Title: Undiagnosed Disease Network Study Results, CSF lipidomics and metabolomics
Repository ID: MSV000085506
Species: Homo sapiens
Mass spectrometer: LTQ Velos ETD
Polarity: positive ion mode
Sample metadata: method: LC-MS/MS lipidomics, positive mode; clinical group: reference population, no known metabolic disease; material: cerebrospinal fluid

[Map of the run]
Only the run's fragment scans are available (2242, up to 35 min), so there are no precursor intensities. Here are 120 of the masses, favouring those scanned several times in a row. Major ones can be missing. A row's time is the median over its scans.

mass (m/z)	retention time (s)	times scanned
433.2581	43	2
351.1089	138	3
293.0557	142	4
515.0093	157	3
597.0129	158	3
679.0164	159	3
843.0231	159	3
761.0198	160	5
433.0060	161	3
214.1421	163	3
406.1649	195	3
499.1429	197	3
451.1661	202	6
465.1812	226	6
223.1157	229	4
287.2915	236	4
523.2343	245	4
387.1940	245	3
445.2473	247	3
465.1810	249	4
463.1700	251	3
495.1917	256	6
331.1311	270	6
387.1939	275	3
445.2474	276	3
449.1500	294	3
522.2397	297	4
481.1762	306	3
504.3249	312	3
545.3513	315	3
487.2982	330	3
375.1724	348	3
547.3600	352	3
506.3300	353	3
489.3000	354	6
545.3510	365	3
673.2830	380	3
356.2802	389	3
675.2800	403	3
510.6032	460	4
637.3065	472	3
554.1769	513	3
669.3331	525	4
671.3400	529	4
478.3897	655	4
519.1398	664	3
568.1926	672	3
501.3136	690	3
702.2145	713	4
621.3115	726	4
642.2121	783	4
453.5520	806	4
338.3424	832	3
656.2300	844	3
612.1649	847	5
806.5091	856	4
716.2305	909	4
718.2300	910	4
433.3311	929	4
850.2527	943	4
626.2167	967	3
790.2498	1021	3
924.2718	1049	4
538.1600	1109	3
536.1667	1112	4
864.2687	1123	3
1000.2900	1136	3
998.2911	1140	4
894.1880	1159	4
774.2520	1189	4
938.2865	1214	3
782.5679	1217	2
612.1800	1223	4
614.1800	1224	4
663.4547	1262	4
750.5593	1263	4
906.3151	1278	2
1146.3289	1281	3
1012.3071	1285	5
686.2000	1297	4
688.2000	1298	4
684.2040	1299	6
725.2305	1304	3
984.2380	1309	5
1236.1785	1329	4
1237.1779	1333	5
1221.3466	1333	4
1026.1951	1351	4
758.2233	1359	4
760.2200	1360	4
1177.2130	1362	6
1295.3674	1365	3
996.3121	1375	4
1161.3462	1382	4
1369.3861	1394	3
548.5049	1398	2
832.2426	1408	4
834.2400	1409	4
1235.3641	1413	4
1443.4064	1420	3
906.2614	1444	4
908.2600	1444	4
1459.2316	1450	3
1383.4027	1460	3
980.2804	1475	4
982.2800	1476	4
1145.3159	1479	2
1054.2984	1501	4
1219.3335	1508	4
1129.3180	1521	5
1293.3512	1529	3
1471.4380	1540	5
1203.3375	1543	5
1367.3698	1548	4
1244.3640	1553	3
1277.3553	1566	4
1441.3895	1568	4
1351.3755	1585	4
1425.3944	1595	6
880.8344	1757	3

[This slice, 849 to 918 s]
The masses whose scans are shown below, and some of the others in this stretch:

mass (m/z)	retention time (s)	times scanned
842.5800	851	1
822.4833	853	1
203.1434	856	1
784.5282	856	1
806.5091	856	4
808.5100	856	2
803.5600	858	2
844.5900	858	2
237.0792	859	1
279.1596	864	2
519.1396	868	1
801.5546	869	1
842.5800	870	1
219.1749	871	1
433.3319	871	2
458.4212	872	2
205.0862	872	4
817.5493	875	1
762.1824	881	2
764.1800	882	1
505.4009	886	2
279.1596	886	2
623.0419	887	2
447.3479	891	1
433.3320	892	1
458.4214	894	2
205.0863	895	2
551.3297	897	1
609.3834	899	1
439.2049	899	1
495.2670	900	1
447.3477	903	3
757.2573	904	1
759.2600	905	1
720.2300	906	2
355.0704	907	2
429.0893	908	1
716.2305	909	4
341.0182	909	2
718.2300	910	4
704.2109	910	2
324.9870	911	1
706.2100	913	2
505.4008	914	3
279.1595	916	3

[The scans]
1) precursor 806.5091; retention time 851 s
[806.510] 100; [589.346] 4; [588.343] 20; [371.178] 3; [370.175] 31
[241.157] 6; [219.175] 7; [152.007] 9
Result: Tentatively CC(C)Cc1cc(Cn2c(=O)n(Cc3cc(CC(C)C)c(O)c(C(C)(C)C)c3)c(=O)n(Cc3cc(CC(C)C)c(O)c(C(C)(C)C)c3)c2=O)cc(C(C)(C)C)c1O or a related isomer (C48H69N3O6, [M+Na]+). (p = 0.51).
Fragment ions:
  806.510 = C48H69N3NaO6+ precursor
  241.157 = C15H22NaO+
  219.175 = C15H23O+
  152.007 = C3H3N3NaO3+

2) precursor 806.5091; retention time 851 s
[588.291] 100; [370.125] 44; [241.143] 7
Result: Tentative composition C48H69N3NaO6+. A better scan would help confirm this.

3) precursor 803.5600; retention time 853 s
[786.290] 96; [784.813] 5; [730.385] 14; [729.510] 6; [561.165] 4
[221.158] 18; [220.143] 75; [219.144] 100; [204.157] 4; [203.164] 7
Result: Tentative composition C48H73N4O6+. The selected precursor is its M+2 isotope peak.

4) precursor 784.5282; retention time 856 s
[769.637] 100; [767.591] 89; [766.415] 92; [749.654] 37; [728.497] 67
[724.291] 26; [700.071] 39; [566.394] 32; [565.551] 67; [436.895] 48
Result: Appears at about the same time as scan 1, and together they fit one molecule, C48H69N3O6, as [M+Na]+ there and [M+H]+ here. The ion is then C48H70N3O6+.

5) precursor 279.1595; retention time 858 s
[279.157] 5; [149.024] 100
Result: C16H23O4+; most likely C16H22O4 as [M+H]+. No structure assigned. (p = 0.78).
Fragment ions:
  279.157 = C16H23O4+ precursor
  149.024 = C8H5O3+ (C8H18O lost)

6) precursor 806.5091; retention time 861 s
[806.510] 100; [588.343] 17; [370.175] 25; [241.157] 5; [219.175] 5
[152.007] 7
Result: Tentatively CC(C)Cc1cc(Cn2c(=O)n(Cc3cc(CC(C)C)c(O)c(C(C)(C)C)c3)c(=O)n(Cc3cc(CC(C)C)c(O)c(C(C)(C)C)c3)c2=O)cc(C(C)(C)C)c1O or a related isomer (C48H69N3O6, [M+Na]+). (p = 0.51). Class: Benzene and substituted derivatives.
Fragment ions:
  806.510 = C48H69N3NaO6+ precursor
  370.175 = C18H25N3NaO4+
  241.157 = C15H22NaO+
  219.175 = C15H23O+
  152.007 = C3H3N3NaO3+

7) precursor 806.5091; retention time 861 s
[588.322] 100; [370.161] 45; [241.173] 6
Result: C48H69N3NaO6+; most likely C48H69N3O6 as [M+Na]+. No structure assigned. (p = 0.75). Class: Benzene and substituted derivatives. A better scan would help confirm this.
Fragment ions:
  588.322 = C36H43N3NaO3+
  370.161 = C28H20N+

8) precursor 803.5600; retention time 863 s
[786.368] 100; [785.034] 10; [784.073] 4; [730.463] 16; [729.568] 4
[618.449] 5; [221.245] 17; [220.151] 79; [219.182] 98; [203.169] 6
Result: Tentative composition C48H73N4O6+. The selected precursor is its M+2 isotope peak.

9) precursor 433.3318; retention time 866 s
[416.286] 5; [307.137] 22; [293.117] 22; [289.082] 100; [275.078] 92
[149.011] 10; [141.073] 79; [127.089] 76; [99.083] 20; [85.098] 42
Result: Tentative composition C27H45O4+. A better scan would help confirm this. Much of the strong signal is not assigned to this ion.

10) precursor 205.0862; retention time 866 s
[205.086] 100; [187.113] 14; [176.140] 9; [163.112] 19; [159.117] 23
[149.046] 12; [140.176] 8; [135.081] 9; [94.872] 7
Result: Tentative composition C12H13O3+. A better scan would help confirm this.

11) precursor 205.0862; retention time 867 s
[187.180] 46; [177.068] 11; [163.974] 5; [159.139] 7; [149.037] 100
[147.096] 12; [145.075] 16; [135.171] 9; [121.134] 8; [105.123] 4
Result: Tentative composition C12H13O3+. A better scan would help confirm this. Much of the strong signal is not assigned to this ion.

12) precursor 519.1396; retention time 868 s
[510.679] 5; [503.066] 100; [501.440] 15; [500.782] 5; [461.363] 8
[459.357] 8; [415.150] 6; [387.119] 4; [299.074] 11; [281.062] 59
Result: Reads as siloxane background ion. A better scan would help confirm this. (p = 0.93)

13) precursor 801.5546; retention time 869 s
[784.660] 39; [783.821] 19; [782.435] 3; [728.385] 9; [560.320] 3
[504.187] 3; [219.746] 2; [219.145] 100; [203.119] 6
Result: Tentatively Irganox 3114, CC(C)(C)c1cc(Cn2c(=O)n(Cc3cc(C(C)(C)C)c(O)c(C(C)(C)C)c3)c(=O)n(Cc3cc(C(C)(C)C)c(O)c(C(C)(C)C)c3)c2=O)cc(C(C)(C)C)c1O (C48H69N3O6, [M+NH4]+). A better scan would help confirm this. (p = 0.56).
Chance of each structure for C48H69N3O6 [M+NH4]+:
  Irganox 3114, CC(C)(C)c1cc(Cn2c(=O)n(Cc3cc(C(C)(C)C)c(O)c(C(C)(C)C)c3)c(=O)n(Cc3cc(C(C)(C)C)c(O)c(C(C)(C)C)c3)c2=O)cc(C(C)(C)C)c1O: 56%
  not listed: 44%
Fragment ions:
  219.145 = C8H19N4O3+
  203.119 = C12H15N2O+

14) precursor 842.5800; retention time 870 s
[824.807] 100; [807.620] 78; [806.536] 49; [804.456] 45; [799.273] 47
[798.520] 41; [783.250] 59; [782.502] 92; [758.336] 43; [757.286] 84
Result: Tentative composition C50H76N5O6+. Another ion of the same compound would help confirm this.

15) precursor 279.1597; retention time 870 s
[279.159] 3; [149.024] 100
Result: C16H23O4+; most likely C16H22O4 as [M+H]+. No structure assigned. (p = 0.81). Class: Benzene and substituted derivatives.
Chance of each structure for C16H22O4 [M+H]+:
  Octyl hydrogen phthalate, CCCCCCCCOC(=O)c1ccccc1C(=O)O: 28%
  Dibutyl phthalate, CCCCOC(=O)c1ccccc1C(=O)OCCCC: 7%
  Diisobutyl phthalate, CC(C)COC(=O)c1ccccc1C(=O)OCC(C)C: 7%
  not listed: 58%
Fragment ions:
  279.159 = C16H23O4+ precursor
  149.024 = C8H5O3+ (C8H18O lost)

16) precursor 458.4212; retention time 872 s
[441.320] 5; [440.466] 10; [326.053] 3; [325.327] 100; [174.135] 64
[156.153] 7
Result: Tentative composition C27H56NO4+. A better scan would help confirm this.

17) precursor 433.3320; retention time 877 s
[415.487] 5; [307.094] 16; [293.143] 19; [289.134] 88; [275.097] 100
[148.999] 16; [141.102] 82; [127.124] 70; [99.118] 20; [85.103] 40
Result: Tentative composition C27H45O4+. A better scan would help confirm this. Much of the strong signal is not assigned to this ion.

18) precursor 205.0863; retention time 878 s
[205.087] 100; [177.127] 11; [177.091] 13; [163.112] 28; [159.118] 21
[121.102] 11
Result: Tentative composition C12H13O3+. A better scan would help confirm this.

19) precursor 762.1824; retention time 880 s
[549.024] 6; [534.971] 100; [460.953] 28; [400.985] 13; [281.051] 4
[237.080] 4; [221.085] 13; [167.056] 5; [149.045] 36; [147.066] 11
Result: Reads as siloxane background ion. A better scan would help confirm this. (p = 0.93)

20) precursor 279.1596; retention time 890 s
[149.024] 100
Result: C16H23O4+; most likely C16H22O4 as [M+H]+. No structure assigned. (p = 0.78).
Fragment ions:
  149.024 = C8H5O3+ (C8H18O lost)

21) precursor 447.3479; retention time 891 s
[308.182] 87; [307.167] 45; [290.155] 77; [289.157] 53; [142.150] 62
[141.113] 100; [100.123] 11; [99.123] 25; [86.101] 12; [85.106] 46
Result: Tentative composition C28H47O4+. A better scan would help confirm this. Much of the strong signal is not assigned to this ion.

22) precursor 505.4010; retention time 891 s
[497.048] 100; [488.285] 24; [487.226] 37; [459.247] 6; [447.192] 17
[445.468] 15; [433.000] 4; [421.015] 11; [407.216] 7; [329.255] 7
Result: Tentative composition C30H53N2O4+. A better scan would help confirm this. Much of the strong signal is not assigned to this ion.

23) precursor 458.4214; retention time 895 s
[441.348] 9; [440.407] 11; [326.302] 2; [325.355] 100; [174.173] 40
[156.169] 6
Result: The ion is C27H56NO4+. A better scan would help confirm this.

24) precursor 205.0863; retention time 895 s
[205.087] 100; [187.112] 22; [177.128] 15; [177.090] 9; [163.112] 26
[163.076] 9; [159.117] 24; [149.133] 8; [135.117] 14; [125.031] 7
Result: Tentative composition C12H13O3+. A better scan would help confirm this.

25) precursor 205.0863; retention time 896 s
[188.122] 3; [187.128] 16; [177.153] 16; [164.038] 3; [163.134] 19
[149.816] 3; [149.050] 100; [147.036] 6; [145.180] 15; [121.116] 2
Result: Tentative composition C12H13O3+. A better scan would help confirm this. Much of the strong signal is not assigned to this ion.

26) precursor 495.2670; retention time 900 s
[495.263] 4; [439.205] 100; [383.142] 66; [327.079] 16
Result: Tentatively tris(4-tert-butylphenyl) phosphate, CC(C)(C)c1ccc(OP(=O)(Oc2ccc(C(C)(C)C)cc2)Oc2ccc(C(C)(C)C)cc2)cc1 (C30H39O4P, [M+H]+). (p = 0.53).
Chance of each structure for C30H39O4P [M+H]+:
  tris(4-tert-butylphenyl) phosphate, CC(C)(C)c1ccc(OP(=O)(Oc2ccc(C(C)(C)C)cc2)Oc2ccc(C(C)(C)C)cc2)cc1: 53%
  Tris(tert-butylphenyl) phosphate, CC(C)(C)c1ccccc1OP(=O)(Oc1ccccc1C(C)(C)C)Oc1ccccc1C(C)(C)C: 9%
  tris[4-(2-methylpropyl)phenyl] phosphate, CC(C)Cc1ccc(OP(=O)(Oc2ccc(CC(C)C)cc2)Oc2ccc(CC(C)C)cc2)cc1: 6%
  not listed: 32%
Fragment ions:
  495.263 = C30H40O4P+ precursor
  439.205 = C26H32O4P+ (C4H8 lost)
  383.142 = C22H24O4P+ (C8H16 lost)
  327.079 = C18H16O4P+ (C12H24 lost)

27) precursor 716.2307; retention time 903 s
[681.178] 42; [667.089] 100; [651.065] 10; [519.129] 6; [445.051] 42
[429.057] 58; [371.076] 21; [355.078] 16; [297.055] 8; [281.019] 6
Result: Reads as siloxane background ion. A better scan would help confirm this. (p = 0.93)

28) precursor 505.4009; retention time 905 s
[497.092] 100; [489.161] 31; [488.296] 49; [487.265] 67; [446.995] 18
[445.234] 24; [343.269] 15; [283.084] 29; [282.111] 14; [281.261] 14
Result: Tentative composition C30H53N2O4+. A better scan would help confirm this. Much of the strong signal is not assigned to this ion.

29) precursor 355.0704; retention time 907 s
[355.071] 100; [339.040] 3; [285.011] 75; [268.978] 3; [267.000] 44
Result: Reads as siloxane background ion. (p = 0.95)

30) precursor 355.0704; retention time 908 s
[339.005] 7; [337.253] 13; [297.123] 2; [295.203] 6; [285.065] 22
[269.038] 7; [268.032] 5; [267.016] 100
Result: Reads as siloxane background ion. A better scan would help confirm this. (p = 0.93)

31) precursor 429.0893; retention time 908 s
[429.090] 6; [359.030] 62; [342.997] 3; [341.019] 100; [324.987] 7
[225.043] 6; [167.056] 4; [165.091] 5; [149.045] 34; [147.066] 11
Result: Reads as siloxane background ion. (p = 0.95)

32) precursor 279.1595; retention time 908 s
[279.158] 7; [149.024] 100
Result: C16H23O4+; most likely C16H22O4 as [M+H]+. No structure assigned. (p = 0.78). Class: Benzene and substituted derivatives.
Fragment ions:
  279.158 = C16H23O4+ precursor
  149.024 = C8H5O3+ (C8H18O lost)

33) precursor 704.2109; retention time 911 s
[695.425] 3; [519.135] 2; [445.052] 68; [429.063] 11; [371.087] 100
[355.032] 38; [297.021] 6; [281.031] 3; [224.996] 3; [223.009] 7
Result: Reads as siloxane background ion. A better scan would help confirm this. (p = 0.93)

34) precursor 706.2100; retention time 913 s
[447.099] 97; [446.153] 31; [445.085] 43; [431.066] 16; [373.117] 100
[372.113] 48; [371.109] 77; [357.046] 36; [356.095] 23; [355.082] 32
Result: Reads as siloxane background ion. A better scan would help confirm this. (p = 0.93)

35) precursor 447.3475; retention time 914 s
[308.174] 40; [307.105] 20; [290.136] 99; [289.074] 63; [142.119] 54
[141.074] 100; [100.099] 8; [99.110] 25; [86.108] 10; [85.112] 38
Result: Tentative composition C28H47O4+. A better scan would help confirm this. Much of the strong signal is not assigned to this ion.

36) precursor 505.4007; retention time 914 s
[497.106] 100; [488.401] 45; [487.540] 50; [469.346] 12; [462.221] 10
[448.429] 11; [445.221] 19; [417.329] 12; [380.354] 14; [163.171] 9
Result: Tentative composition C30H53N2O4+. A better scan would help confirm this.

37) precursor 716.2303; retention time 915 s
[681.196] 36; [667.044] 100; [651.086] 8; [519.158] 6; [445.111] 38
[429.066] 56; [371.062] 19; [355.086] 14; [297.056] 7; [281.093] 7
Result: Reads as siloxane background ion. A better scan would help confirm this. (p = 0.93)

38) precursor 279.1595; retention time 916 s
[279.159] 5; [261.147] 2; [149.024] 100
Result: C16H23O4+; most likely C16H22O4 as [M+H]+. No structure assigned. (p = 0.78).
Fragment ions:
  279.159 = C16H23O4+ precursor
  149.024 = C8H5O3+ (C8H18O lost)

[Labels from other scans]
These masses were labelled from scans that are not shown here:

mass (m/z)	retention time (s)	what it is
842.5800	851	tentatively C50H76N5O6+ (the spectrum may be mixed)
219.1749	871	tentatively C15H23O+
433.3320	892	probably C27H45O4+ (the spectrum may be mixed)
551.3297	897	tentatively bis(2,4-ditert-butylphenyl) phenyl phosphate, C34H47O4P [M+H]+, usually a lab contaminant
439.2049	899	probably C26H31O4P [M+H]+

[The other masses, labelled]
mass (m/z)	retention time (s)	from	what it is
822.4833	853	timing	probably [M+K]+ of the molecule that gives 806.5091 (C48H69N3O6), usually a lab contaminant
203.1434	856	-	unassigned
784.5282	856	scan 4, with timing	probably [M+H]+ of the molecule that gives 806.5091 (C48H69N3O6), usually a lab contaminant
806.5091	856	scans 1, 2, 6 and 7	tentatively CC(C)Cc1cc(Cn2c(=O)n(Cc3cc(CC(C)C)c(O)c(C(C)(C)C)c3)c(=O)n(Cc3cc(CC(C)C)c(O)c(C(C)(C)C)c3)c2=O)cc(C(C)(C)C)c1O or an isomer, C48H69N3O6 [M+Na]+, usually a lab contaminant
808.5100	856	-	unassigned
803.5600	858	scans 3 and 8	perhaps an isotope peak of C48H73N4O6+
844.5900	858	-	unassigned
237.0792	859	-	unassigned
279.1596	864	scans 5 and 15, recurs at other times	probably C16H22O4 [M+H]+ (perhaps background, or a peak's tail)
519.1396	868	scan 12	probably a siloxane background ion
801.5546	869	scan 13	tentatively Irganox 3114, C48H69N3O6 [M+NH4]+, usually a lab contaminant
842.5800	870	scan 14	tentatively C50H76N5O6+
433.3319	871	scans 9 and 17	tentatively C27H45O4+ (the spectrum may be mixed)
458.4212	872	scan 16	tentatively C27H56NO4+
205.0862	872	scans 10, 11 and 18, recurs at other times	tentatively C12H13O3+ (perhaps background, or a peak's tail)
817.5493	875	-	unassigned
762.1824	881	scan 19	probably a siloxane background ion
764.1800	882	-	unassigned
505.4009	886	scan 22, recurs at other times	tentatively C30H53N2O4+ (the spectrum may be mixed) (perhaps background, or a peak's tail)
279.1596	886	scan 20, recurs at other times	probably C16H22O4 [M+H]+ (perhaps background, or a peak's tail)
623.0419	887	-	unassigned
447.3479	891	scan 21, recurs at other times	tentatively C28H47O4+ (the spectrum may be mixed) (perhaps background, or a peak's tail)
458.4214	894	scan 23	probably C27H56NO4+
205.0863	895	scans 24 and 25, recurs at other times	tentatively C12H13O3+ (perhaps background, or a peak's tail)
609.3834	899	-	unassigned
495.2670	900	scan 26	tentatively tris(4-tert-butylphenyl) phosphate, C30H39O4P [M+H]+, usually a lab contaminant
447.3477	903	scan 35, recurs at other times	tentatively C28H47O4+ (the spectrum may be mixed) (perhaps background, or a peak's tail)
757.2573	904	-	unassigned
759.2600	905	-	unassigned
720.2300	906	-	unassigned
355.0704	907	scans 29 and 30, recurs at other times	probably a siloxane background ion (perhaps background, or a peak's tail)
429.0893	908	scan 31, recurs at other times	probably a siloxane background ion (perhaps background, or a peak's tail)
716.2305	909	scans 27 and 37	probably a siloxane background ion
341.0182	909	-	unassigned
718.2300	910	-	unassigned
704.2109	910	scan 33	probably a siloxane background ion
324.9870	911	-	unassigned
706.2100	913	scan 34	probably a siloxane background ion
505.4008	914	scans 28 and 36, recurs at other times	tentatively C30H53N2O4+ (the spectrum may be mixed) (perhaps background, or a peak's tail)
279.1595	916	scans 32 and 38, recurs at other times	probably C16H22O4 [M+H]+ (perhaps background, or a peak's tail)

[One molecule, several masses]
- At 856 s, 3 masses probably come from one molecule, tentatively CC(C)Cc1cc(Cn2c(=O)n(Cc3cc(CC(C)C)c(O)c(C(C)(C)C)c3)c(=O)n(Cc3cc(CC(C)C)c(O)c(C(C)(C)C)c3)c2=O)cc(C(C)(C)C)c1O or an isomer (C48H69N3O6), usually a lab contaminant: 806.5091 [M+Na]+, 784.5282 [M+H]+ and 822.4833 [M+K]+.